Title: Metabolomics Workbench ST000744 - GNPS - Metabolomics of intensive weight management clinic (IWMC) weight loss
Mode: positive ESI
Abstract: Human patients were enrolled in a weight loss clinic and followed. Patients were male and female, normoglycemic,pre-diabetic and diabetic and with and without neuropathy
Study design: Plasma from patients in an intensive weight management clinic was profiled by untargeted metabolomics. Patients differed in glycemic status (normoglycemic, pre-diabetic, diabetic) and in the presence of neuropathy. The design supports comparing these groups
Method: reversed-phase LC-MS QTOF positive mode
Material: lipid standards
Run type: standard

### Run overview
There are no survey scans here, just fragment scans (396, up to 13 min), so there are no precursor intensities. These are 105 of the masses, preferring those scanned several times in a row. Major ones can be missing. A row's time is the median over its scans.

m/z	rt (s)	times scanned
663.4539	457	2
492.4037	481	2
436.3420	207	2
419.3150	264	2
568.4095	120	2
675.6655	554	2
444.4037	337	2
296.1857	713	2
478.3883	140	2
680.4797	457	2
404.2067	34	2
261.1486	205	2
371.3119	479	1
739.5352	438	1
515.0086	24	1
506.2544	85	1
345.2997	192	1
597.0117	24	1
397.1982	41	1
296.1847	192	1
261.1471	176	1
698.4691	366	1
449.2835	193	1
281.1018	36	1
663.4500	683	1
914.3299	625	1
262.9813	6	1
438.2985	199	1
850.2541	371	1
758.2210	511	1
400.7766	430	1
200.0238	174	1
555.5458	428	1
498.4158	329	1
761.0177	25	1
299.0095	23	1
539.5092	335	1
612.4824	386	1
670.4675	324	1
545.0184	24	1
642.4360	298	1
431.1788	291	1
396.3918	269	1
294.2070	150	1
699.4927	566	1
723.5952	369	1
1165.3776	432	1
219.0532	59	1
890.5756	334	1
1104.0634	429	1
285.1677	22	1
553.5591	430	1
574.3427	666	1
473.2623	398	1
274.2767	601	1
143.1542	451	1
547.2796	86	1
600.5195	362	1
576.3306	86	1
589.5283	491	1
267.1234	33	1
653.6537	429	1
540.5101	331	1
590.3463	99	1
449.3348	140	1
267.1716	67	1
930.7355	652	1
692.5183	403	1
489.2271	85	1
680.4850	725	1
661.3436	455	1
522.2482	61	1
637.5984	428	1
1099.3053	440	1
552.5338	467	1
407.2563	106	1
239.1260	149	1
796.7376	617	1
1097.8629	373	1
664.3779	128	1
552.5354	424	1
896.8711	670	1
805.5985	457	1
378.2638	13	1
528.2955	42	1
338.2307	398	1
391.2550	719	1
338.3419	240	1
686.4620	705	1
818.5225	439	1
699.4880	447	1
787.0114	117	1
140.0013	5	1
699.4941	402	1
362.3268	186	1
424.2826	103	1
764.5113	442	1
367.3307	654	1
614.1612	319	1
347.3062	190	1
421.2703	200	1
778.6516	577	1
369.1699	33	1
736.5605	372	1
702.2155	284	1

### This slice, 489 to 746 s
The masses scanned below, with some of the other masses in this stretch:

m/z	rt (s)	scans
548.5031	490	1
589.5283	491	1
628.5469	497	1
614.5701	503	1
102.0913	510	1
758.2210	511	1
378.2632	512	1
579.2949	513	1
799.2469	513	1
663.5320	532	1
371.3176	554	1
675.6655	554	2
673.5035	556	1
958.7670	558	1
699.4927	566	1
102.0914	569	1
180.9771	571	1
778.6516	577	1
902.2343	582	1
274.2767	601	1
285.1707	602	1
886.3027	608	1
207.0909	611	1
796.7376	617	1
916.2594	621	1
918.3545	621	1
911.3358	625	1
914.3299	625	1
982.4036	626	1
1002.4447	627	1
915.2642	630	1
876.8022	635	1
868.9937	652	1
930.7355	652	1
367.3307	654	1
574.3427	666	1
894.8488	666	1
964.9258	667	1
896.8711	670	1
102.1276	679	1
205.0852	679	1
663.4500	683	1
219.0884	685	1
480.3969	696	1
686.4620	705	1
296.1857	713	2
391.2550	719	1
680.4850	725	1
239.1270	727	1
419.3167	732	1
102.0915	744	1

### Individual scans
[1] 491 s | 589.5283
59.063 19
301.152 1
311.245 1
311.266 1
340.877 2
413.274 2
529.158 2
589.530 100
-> Tentative composition C37H69N2O3+. This ion alone may not settle the call.

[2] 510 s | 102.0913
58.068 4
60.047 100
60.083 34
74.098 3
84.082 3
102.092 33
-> Tentative composition C5H12NO+.

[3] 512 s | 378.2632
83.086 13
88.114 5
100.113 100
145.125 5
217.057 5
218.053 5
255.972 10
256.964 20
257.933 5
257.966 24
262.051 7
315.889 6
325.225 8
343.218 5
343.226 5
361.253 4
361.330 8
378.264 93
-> Tentative composition C22H36NO4+.
Assigned peaks: m/z 378.264 C22H36NO4+ (precursor); m/z 343.226 C22H31O3+ loss of H2O + NH3; m/z 100.113 C6H14N+; m/z 83.086 C6H11+

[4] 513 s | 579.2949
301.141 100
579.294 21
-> Tentative composition C32H44NaO8+. This scan alone may not settle the call.

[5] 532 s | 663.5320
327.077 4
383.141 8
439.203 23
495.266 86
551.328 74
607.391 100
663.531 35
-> Composition C39H76KO5+; not identified further. This ion alone may not settle the call.

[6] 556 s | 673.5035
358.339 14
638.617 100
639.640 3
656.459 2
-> Reads as inorganic or metal-containing ion. This scan alone may not settle the call.

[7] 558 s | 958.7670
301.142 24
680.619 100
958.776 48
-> Tentative composition C56H105NNaO9+. This ion alone may not settle the call.

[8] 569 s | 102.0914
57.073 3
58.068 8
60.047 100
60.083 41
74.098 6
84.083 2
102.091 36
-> Tentative composition C5H12NO+.

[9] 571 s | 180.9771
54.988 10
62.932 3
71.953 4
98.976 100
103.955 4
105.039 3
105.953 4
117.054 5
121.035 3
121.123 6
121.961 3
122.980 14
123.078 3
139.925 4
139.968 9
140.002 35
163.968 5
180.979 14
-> Reads as inorganic or metal-containing ion.

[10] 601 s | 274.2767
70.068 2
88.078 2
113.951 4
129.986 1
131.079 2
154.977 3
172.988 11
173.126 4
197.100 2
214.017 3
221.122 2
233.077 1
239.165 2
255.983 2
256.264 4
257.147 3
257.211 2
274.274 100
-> Losses from the precursor: H2O to 256.264.

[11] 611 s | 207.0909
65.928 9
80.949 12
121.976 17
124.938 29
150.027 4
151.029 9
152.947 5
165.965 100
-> Reads as calcium adduct ion (CaC8H18NONa+).

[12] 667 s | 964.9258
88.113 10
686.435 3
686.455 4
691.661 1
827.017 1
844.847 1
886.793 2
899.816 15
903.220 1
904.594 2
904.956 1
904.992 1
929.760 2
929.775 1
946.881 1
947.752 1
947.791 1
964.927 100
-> Tentative composition C61H122NO6+.

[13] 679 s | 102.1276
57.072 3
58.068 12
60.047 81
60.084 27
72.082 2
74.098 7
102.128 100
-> Tentative composition C6H16N+. Much of the strong signal is not assigned to this ion.

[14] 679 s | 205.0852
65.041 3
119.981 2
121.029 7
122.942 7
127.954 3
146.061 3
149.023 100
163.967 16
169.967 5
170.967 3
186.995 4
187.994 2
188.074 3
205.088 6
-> [M+H-H2O]+ of C12H14O4; probably Monobutyl phthalate, CCCCOC(=O)c1ccccc1C(=O)O or a near isomer. Likely class: Benzene and substituted derivatives.
Assigned peaks: m/z 149.023 C8H5O3+ loss of C4H8; m/z 121.029 C7H5O2+ loss of C5H8O
Possible structures for C12H14O4 [M+H-H2O]+ (probability): Monobutyl phthalate, CCCCOC(=O)c1ccccc1C(=O)O (0.40); other (0.60)

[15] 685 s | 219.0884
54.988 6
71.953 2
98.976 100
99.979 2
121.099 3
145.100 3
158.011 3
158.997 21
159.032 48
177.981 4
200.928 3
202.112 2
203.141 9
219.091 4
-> Reads as metal adduct ion.

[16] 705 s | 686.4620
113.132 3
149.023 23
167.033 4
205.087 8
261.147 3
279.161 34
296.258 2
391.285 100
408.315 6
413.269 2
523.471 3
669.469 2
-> Candidate ion formulas, none certain: C40H64NO8+ 0.20.

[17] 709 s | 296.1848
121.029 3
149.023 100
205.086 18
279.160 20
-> [M+NH4]+ of C16H22O4; probably Dibutyl phthalate, CCCCOC(=O)c1ccccc1C(=O)OCCCC or a near isomer. Likely class: Benzene and substituted derivatives.
Assigned peaks: m/z 279.160 C16H23O4+ loss of NH3; m/z 149.023 C8H5O3+
Possible structures for C16H22O4 [M+NH4]+ (probability): Dibutyl phthalate, CCCCOC(=O)c1ccccc1C(=O)OCCCC (0.45); Diisobutyl phthalate, CC(C)COC(=O)c1ccccc1C(=O)OCC(C)C (0.03); other (0.52)

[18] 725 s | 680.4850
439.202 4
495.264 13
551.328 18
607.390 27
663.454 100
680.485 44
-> [M+NH4]+ of C42H63O4P; probably Tris(2,4-di-tert-butylphenyl)phosphate, CC(C)(C)c1ccc(OP(=O)(Oc2ccc(C(C)(C)C)cc2C(C)(C)C)Oc2ccc(C(C)(C)C)cc2C(C)(C)C)c(C(C)(C)C)c1 or a near isomer. Likely class: Organic phosphoric acids and derivatives.
Assigned peaks: m/z 680.485 C42H67NO4P+ (precursor); m/z 663.454 C42H64O4P+ loss of NH3; m/z 607.390 C38H56O4P+ loss of C4H11N; m/z 551.328 C34H48O4P+; m/z 495.264 C30H40O4P+
Possible structures for C42H63O4P [M+NH4]+ (probability): Tris(2,4-di-tert-butylphenyl)phosphate, CC(C)(C)c1ccc(OP(=O)(Oc2ccc(C(C)(C)C)cc2C(C)(C)C)Oc2ccc(C(C)(C)C)cc2C(C)(C)C)c(C(C)(C)C)c1 (0.36); other (0.64)

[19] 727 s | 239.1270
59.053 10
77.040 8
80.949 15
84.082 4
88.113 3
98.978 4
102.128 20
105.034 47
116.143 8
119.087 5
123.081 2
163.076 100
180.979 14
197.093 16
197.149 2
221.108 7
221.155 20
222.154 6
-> Low-mass fragments fit 102.128 C6H16N+, 77.040 C6H5+.

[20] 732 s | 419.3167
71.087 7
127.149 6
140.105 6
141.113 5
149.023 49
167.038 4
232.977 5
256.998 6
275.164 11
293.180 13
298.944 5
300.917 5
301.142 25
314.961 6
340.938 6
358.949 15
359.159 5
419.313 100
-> Composition C26H43O4+; not identified further.

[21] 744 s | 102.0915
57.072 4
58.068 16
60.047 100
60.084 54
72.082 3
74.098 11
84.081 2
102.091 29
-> Tentative composition C5H12NO+.

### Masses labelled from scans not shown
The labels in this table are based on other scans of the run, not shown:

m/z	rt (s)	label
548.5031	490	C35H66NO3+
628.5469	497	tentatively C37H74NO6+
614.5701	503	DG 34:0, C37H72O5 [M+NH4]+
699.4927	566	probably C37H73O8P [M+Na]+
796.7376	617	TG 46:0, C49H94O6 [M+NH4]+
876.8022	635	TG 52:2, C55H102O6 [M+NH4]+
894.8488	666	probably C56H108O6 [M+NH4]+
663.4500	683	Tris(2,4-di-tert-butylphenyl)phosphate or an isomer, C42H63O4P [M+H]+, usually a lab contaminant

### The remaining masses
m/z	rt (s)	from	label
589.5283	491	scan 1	tentatively C37H69N2O3+
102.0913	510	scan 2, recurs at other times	tentatively C5H12NO+ (perhaps background, or a peak's tail)
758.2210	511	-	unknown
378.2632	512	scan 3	tentatively C22H36NO4+
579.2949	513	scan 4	tentatively C32H44NaO8+
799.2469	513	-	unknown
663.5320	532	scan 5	probably C39H76KO5+
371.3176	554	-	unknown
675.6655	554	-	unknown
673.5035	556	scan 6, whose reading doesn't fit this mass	unknown
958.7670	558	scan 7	tentatively C56H105NNaO9+
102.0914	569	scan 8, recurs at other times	tentatively C5H12NO+ (perhaps background, or a peak's tail)
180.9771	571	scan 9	probably an inorganic or metal-containing ion
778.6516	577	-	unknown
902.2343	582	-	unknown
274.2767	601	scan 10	unknown
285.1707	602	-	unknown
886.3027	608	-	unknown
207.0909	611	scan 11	probably a calcium adduct ion
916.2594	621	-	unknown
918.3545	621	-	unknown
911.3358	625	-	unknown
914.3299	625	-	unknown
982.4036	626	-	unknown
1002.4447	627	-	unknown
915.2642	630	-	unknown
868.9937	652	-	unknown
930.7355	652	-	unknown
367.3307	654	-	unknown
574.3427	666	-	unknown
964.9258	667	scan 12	tentatively C61H122NO6+
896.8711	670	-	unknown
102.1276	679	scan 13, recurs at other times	tentatively C6H16N+ (the spectrum may be mixed) (perhaps background, or a peak's tail)
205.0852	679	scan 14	likely Monobutyl phthalate or an isomer, C12H14O4 [M+H-H2O]+, usually a lab contaminant
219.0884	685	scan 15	probably a metal adduct ion
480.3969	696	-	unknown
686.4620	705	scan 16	unknown
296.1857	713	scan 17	likely Dibutyl phthalate or an isomer, C16H22O4 [M+NH4]+, usually a lab contaminant
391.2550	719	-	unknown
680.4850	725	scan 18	likely Tris(2,4-di-tert-butylphenyl)phosphate or an isomer, C42H63O4P [M+NH4]+, usually a lab contaminant
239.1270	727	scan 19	unknown
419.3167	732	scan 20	probably C26H43O4+
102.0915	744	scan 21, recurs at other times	tentatively C5H12NO+ (perhaps background, or a peak's tail)